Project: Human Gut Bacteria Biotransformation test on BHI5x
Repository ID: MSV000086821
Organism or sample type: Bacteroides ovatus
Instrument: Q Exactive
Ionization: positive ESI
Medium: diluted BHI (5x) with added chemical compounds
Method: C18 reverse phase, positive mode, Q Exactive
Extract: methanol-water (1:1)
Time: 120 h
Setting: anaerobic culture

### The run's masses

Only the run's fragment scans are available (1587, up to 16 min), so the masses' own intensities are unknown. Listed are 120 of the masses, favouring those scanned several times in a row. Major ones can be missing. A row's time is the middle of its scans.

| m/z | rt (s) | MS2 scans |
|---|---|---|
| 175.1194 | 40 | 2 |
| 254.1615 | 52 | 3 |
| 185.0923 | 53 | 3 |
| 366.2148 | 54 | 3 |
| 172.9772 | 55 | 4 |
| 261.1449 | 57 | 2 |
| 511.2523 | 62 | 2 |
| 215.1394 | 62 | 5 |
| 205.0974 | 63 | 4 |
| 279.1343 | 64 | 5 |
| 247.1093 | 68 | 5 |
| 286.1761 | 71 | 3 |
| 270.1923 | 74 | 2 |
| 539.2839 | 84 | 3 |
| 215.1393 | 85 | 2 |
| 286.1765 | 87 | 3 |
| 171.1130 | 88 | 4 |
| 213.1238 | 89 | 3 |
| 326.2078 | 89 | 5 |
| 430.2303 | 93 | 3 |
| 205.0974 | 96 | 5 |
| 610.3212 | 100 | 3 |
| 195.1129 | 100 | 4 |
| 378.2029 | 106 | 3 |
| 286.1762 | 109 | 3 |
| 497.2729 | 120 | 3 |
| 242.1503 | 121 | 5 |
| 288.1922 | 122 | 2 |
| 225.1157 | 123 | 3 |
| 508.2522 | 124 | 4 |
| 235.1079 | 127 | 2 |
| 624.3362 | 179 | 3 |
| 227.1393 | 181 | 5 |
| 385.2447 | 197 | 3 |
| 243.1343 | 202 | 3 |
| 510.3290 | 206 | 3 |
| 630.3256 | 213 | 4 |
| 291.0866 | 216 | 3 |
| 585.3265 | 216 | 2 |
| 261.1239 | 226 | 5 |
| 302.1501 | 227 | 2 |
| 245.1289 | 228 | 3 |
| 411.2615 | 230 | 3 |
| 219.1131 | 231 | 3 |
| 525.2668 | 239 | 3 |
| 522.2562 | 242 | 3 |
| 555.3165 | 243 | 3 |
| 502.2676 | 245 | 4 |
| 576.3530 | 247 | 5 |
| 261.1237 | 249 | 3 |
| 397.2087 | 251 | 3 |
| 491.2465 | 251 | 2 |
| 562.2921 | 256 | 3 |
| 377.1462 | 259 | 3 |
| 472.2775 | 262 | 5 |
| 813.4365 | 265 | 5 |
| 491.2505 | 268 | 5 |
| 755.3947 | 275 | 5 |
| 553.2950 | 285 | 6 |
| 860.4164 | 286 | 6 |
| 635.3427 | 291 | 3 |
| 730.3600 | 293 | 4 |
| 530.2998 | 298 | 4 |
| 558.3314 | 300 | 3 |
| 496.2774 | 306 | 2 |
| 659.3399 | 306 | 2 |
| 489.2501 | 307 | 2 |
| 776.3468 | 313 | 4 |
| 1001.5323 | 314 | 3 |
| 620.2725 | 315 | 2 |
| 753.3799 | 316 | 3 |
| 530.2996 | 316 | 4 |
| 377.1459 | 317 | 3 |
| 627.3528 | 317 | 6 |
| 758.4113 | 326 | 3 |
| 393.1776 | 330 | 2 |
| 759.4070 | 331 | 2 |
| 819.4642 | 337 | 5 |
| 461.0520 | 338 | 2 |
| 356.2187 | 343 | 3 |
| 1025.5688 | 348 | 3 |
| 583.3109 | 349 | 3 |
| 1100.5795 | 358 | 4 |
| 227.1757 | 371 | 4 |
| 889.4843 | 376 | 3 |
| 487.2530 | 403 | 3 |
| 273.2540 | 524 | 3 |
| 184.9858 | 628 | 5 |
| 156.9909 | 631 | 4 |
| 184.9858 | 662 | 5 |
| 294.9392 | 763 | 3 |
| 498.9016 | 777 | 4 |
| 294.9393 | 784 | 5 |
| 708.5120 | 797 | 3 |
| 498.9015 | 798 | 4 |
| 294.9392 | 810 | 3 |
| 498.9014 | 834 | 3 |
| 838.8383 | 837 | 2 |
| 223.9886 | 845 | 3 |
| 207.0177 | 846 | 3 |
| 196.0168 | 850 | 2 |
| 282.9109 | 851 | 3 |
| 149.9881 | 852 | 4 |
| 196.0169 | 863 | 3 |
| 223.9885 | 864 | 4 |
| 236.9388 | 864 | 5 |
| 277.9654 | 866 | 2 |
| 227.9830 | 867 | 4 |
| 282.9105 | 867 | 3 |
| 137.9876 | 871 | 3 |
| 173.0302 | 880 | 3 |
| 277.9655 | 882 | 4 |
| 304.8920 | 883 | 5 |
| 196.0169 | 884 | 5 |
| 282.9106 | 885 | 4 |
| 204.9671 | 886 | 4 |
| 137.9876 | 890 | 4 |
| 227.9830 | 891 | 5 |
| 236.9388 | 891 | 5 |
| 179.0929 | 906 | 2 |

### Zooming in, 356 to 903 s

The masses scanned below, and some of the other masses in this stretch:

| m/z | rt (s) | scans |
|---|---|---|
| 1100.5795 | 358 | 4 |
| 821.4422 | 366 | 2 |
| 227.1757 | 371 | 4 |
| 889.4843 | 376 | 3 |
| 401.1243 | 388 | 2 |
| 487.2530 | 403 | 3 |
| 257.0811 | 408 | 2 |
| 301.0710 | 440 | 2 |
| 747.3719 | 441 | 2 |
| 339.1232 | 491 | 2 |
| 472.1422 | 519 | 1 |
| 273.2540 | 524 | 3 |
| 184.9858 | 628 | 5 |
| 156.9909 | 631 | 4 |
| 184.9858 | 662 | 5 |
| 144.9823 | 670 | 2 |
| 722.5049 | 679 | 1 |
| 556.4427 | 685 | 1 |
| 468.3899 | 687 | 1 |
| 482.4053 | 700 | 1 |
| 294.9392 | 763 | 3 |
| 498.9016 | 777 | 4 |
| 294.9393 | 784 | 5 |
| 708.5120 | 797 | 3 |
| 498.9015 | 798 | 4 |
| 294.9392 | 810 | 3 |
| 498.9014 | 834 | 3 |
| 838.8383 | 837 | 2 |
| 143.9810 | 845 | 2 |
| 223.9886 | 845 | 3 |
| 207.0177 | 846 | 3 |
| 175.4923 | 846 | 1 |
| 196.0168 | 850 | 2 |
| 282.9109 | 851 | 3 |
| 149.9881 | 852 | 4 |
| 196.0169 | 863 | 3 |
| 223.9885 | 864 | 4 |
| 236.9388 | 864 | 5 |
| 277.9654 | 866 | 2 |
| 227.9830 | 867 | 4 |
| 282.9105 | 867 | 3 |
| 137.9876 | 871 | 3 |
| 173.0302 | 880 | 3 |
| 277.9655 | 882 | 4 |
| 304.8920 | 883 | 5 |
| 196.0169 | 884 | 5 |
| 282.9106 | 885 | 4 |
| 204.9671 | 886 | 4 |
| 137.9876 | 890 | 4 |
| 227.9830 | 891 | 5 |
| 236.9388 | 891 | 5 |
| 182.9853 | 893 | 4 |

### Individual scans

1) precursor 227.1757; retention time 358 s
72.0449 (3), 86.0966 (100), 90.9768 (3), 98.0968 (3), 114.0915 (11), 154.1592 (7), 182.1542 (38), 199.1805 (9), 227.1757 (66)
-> Ion formula C12H23N2O2+; adduct and structure open. Class: Carboxylic acids and derivatives.
Assigned peaks: m/z 86.0966 C5H12N+; m/z 114.0915 C6H12NO+; m/z 154.1592 C10H20N+ loss of C2H3NO2; m/z 182.1542 C11H20NO+ loss of CH3NO; m/z 199.1805 C11H23N2O+ loss of CO; m/z 227.1757 C12H23N2O2+ (precursor)

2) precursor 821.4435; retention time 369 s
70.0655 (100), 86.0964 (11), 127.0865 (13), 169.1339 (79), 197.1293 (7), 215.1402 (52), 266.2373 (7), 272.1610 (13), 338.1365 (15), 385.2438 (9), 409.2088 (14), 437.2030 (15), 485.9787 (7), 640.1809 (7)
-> Ion C38H61N8O12+, likely [M+H]+ of C38H60N8O12; structure open.
Candidates for C38H60N8O12 [M+H]+, with the chance of each: CC(C)CC(NC(=O)C(NC(=O)C1CCCN1C(=O)C(CCC(=O)O)NC(=O)C1CCC(=O)N1)C(C)C)C(=O)NCC(=O)N1CCCC1C(=O)NC(C(=O)O)C(C)C (in silico): 0.19; none of these: 0.81
Assigned peaks: m/z 70.0655 C4H8N+; m/z 86.0964 C5H12N+; m/z 127.0865 C6H11N2O+; m/z 169.1339 C9H17N2O+; m/z 197.1293 C10H17N2O2+; m/z 215.1402 C10H19N2O3+; m/z 272.1610 C12H22N3O4+; m/z 338.1365 C16H16N7O2+

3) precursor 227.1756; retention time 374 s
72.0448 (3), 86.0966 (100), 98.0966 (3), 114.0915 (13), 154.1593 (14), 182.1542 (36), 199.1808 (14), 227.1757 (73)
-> Ion formula C12H23N2O2+; adduct and structure open.
Assigned peaks: m/z 86.0966 C5H12N+; m/z 114.0915 C6H12NO+; m/z 154.1593 C10H20N+ loss of C2H3NO2; m/z 182.1542 C11H20NO+ loss of CH3NO; m/z 199.1808 C11H23N2O+ loss of CO; m/z 227.1757 C12H23N2O2+ (precursor)

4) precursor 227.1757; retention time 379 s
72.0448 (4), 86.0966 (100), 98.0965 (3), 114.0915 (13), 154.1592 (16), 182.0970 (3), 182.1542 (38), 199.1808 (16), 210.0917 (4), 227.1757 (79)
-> Ion formula C12H23N2O2+; adduct and structure open. Class: Carboxylic acids and derivatives.
Assigned peaks: m/z 86.0966 C5H12N+; m/z 114.0915 C6H12NO+; m/z 154.1592 C10H20N+ loss of C2H3NO2; m/z 182.1542 C11H20NO+ loss of CH3NO; m/z 199.1808 C11H23N2O+ loss of CO; m/z 227.1757 C12H23N2O2+ (precursor)

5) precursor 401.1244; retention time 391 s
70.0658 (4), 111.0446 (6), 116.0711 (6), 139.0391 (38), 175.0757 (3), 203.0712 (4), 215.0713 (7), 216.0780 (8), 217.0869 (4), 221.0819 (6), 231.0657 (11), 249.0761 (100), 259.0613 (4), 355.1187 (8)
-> Ion C21H21O8+, likely [M+H]+ of C21H20O8; structure open.
Assigned peaks: m/z 111.0446 C6H7O2+; m/z 139.0391 C7H7O3+; m/z 215.0713 C13H11O3+; m/z 221.0819 C12H13O4+; m/z 231.0657 C13H11O4+; m/z 249.0761 C13H13O5+; m/z 259.0613 C14H11O5+; m/z 355.1187 C20H19O6+ loss of CH2O2

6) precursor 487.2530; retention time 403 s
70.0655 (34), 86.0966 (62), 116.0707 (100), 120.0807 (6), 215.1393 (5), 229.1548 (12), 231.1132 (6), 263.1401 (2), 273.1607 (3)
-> Best formula C23H33F3N4O4 as [M+H]+; not identified further.
Assigned peaks: m/z 70.0655 C4H8N+; m/z 86.0966 C5H12N+; m/z 116.0707 C5H10NO2+; m/z 120.0807 C8H10N+; m/z 215.1393 C10H19N2O3+; m/z 229.1548 C11H21N2O3+; m/z 231.1132 C13H15N2O2+

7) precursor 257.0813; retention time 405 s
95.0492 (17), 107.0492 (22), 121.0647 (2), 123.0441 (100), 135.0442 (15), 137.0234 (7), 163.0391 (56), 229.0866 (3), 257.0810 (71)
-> C15H12O4, seen as [M+H]+. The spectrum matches Dihydrodaidzein, c1cc(C2COc3cc(O)ccc3C2=O)ccc1O (MSI level 2).
Assigned peaks: m/z 95.0492 C6H7O+ (*c1ccc(O)cc1); m/z 107.0492 C7H7O+; m/z 121.0647 C8H9O+; m/z 123.0441 C7H7O2+; m/z 135.0442 C8H7O2+; m/z 137.0234 C7H5O3+; m/z 163.0391 C9H7O3+ (*C1COc2cc(O)ccc2C1=O); m/z 229.0866 C14H13O3+ loss of CO; m/z 257.0810 C15H13O4+ (precursor)

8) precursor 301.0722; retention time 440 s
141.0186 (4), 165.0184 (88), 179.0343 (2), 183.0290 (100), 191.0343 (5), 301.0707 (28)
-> Ion formula C16H13O6+; adduct and structure open.
Assigned peaks: m/z 141.0186 C6H5O4+; m/z 165.0184 C8H5O4+; m/z 183.0290 C8H7O5+; m/z 191.0343 C10H7O4+; m/z 301.0707 C16H13O6+ (precursor)

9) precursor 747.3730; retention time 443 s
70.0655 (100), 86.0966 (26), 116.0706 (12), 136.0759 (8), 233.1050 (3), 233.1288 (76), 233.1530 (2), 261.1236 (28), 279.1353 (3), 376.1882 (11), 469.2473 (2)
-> Ion formula C39H51N6O9+; adduct and structure open.
Assigned peaks: m/z 70.0655 C4H8N+; m/z 86.0966 C5H12N+; m/z 116.0706 C5H10NO2+; m/z 136.0759 C8H10NO+; m/z 233.1288 C13H17N2O2+; m/z 261.1236 C14H17N2O3+

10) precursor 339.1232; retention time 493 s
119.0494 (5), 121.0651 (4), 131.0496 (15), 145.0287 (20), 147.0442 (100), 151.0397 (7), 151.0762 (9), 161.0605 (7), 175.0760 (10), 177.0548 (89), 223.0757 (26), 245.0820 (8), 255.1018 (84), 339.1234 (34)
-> Demethoxycurcumin, C20H18O5, [M+H]+, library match (level 2). SMILES COc1cc(C=CC(=O)CC(=O)C=Cc2ccc(O)cc2)ccc1O.
Assigned peaks: m/z 119.0494 C8H7O+ (*C=Cc1ccc(O)cc1); m/z 121.0651 C8H9O+ (*C=Cc1ccc(O)cc1); m/z 131.0496 C9H7O+; m/z 145.0287 C9H5O2+; m/z 147.0442 C9H7O2+ coumaroyl acylium; m/z 151.0397 C8H7O3+; m/z 151.0762 C9H11O2+; m/z 161.0605 C10H9O2+ (*CC(=O)C=Cc1ccc(O)cc1); m/z 175.0760 C11H11O2+; m/z 177.0548 C10H9O3+ feruloyl acylium; m/z 223.0757 C15H11O2+; m/z 255.1018 C16H15O3+ loss of C4H4O2; m/z 339.1234 C20H19O5+ (precursor)

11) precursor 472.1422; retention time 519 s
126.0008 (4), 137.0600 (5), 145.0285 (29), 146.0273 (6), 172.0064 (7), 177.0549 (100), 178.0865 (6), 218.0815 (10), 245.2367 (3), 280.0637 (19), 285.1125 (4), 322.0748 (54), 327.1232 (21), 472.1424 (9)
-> Ion C24H26NO7S+, likely [M+H]+ of C24H25NO7S; structure open.
Candidates for C24H25NO7S [M+H]+, with the chance of each: COc1cc(C=CC(=O)C=C(C=Cc2ccc(O)c(OC)c2)NC(CS)C(=O)O)ccc1O: 0.13; none of these: 0.87
Assigned peaks: m/z 126.0008 C5H4NOS+; m/z 137.0600 C8H9O2+; m/z 145.0285 C9H5O2+; m/z 146.0273 C5H8NO2S+; m/z 172.0064 C6H6NO3S+; m/z 177.0549 C10H9O3+; m/z 178.0865 C10H12NO2+; m/z 218.0815 C12H12NO3+; m/z 280.0637 C13H14NO4S+; m/z 322.0748 C15H16NO5S+; m/z 327.1232 C19H19O5+; m/z 472.1424 C24H26NO7S+ (precursor)

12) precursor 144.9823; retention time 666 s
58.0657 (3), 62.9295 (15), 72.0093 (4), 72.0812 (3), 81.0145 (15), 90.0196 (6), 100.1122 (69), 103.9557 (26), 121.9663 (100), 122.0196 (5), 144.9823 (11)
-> Reads as inorganic or metal-containing ion. This scan alone may not settle the call.

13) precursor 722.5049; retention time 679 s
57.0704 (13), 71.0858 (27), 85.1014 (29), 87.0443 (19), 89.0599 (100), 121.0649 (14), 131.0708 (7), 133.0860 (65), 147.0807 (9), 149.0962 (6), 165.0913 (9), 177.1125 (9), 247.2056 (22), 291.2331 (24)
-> Tentatively CCCCCCCCCc1ccc(OCCOCCOCCOCCOCCOCCOCCOCCOCCOCCOCCO)cc1 or a related isomer (C37H68O12, [M+NH4]+).
Candidates for C37H68O12 [M+NH4]+, with the chance of each: CCCCCCCCCc1ccc(OCCOCCOCCOCCOCCOCCOCCOCCOCCOCCOCCO)cc1: 0.37; CCCCCCC(C)(C)c1ccc(OCCOCCOCCOCCOCCOCCOCCOCCOCCOCCOCCO)cc1: 0.11; CCC(C)CCC(CC)c1ccc(OCCOCCOCCOCCOCCOCCOCCOCCOCCOCCOCCO)cc1: 0.06; none of these: 0.46
Assigned peaks: m/z 57.0704 C4H9+; m/z 71.0858 C5H11+; m/z 85.1014 C6H13+; m/z 87.0443 C4H7O2+; m/z 89.0599 C4H9O2+; m/z 121.0649 C8H9O+; m/z 131.0708 C6H11O3+; m/z 133.0860 C6H13O3+; m/z 147.0807 C10H11O+; m/z 149.0962 C10H13O+; m/z 165.0913 C10H13O2+; m/z 177.1125 C8H17O4+; m/z 247.2056 C17H27O+; m/z 291.2331 C19H31O2+

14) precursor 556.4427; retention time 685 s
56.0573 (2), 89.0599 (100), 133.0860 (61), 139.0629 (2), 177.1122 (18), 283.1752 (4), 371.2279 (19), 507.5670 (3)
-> [M+NH4]+ of C28H58O9; probably Octaethylene glycol monododecyl ether, CCCCCCCCCCCCOCCOCCOCCOCCOCCOCCOCCOCCO or a near isomer.
Assigned peaks: m/z 89.0599 C4H9O2+; m/z 133.0860 C6H13O3+; m/z 177.1122 C8H17O4+; m/z 371.2279 C16H35O9+

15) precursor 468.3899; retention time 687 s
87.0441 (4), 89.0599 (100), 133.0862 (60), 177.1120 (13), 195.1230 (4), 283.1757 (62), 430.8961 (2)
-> Ion C24H54NO7+, likely [M+NH4]+ of C24H50O7; structure open.
Candidates for C24H50O7 [M+NH4]+, with the chance of each: Hexaethylene glycol monododecyl ether, CCCCCCCCCCCCOCCOCCOCCOCCOCCOCCO: 0.38; CCCCCCCCCCC(C)OCCOCCOCCOCCOCCOCCO (in silico): 0.05; none of these: 0.57
Assigned peaks: m/z 195.1230 C8H19O5+; m/z 283.1757 C12H27O7+

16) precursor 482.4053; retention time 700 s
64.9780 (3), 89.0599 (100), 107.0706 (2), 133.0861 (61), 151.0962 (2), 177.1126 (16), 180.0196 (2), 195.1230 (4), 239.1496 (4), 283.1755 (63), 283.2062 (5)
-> Ion C25H56NO7+, likely [M+NH4]+ of C25H52O7; structure open.
Candidates for C25H52O7 [M+NH4]+, with the chance of each: CCCCCCCCCCCCCOCCOCCOCCOCCOCCOCCO: 0.27; CCCCCCCCCCCC(C)OCCOCCOCCOCCOCCOCCO (in silico): 0.08; none of these: 0.65
Assigned peaks: m/z 283.1755 C12H27O7+

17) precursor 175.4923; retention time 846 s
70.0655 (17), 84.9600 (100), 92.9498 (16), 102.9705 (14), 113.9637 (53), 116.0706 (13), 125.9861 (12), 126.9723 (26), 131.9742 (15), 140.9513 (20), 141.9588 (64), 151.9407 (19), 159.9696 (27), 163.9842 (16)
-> Reads as inorganic or metal-containing ion.

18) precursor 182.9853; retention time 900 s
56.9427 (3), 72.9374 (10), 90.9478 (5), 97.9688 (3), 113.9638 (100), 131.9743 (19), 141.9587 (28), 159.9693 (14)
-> Reads as inorganic or metal-containing ion.

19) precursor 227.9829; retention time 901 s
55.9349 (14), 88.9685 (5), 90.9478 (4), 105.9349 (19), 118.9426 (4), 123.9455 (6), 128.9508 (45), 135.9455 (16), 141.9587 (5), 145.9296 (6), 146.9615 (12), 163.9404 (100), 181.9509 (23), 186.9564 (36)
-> Reads as inorganic or metal-containing ion.

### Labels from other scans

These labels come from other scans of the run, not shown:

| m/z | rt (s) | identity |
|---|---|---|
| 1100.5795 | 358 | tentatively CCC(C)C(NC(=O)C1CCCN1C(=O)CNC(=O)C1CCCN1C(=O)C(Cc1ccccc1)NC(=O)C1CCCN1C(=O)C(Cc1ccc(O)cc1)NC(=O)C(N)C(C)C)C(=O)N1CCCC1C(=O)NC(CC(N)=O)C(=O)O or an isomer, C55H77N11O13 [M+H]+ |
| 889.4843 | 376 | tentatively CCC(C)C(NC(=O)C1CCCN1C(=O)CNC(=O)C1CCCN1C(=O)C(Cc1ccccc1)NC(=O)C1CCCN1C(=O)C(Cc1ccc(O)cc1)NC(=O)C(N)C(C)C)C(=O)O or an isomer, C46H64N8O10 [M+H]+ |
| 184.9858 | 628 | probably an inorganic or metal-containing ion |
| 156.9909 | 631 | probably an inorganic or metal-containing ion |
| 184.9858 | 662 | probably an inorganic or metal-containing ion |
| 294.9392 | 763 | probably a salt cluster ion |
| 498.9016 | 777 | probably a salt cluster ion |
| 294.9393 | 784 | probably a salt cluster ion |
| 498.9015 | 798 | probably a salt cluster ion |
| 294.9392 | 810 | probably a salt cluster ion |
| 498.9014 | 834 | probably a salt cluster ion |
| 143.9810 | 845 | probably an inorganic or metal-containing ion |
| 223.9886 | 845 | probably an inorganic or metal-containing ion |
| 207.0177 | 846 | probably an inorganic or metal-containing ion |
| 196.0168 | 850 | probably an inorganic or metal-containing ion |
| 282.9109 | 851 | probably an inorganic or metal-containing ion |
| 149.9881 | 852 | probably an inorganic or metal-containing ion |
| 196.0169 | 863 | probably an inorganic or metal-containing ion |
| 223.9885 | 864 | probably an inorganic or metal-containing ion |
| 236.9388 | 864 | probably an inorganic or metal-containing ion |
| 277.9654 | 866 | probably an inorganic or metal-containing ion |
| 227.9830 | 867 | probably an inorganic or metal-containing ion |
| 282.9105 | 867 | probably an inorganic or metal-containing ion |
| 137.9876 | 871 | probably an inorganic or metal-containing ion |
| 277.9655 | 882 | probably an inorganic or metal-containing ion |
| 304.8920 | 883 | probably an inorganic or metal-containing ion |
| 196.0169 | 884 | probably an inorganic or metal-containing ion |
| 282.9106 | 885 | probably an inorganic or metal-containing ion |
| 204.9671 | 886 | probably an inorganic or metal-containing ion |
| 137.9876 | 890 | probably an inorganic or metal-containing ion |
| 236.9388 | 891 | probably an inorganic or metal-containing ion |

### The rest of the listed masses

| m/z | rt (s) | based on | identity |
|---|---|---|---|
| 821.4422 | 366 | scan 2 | probably C38H60N8O12 [M+H]+ |
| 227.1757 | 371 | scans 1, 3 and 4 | C12H23N2O2+ |
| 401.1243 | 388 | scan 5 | probably C21H20O8 [M+H]+ |
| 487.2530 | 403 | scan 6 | probably C23H33F3N4O4 [M+H]+ |
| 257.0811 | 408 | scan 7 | putatively Dihydrodaidzein, C15H12O4 [M+H]+ |
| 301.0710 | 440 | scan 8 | C16H13O6+ |
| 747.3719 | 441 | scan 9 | C39H51N6O9+ |
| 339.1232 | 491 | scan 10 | putatively Demethoxycurcumin, C20H18O5 [M+H]+ |
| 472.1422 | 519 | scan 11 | probably C24H25NO7S [M+H]+ |
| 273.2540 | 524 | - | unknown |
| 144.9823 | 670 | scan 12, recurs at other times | probably an inorganic or metal-containing ion (perhaps background, or a peak's tail) |
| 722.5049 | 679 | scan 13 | tentatively CCCCCCCCCc1ccc(OCCOCCOCCOCCOCCOCCOCCOCCOCCOCCOCCO)cc1 or an isomer, C37H68O12 [M+NH4]+, usually a lab contaminant |
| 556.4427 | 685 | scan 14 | likely Octaethylene glycol monododecyl ether or an isomer, C28H58O9 [M+NH4]+, usually a lab contaminant |
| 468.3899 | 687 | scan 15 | probably C24H50O7 [M+NH4]+ |
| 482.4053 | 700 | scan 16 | probably C25H52O7 [M+NH4]+ |
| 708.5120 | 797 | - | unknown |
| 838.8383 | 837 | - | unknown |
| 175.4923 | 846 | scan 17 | probably an inorganic or metal-containing ion |
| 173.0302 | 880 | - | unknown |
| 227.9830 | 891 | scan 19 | probably an inorganic or metal-containing ion |
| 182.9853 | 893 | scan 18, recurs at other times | probably an inorganic or metal-containing ion (perhaps background, or a peak's tail) |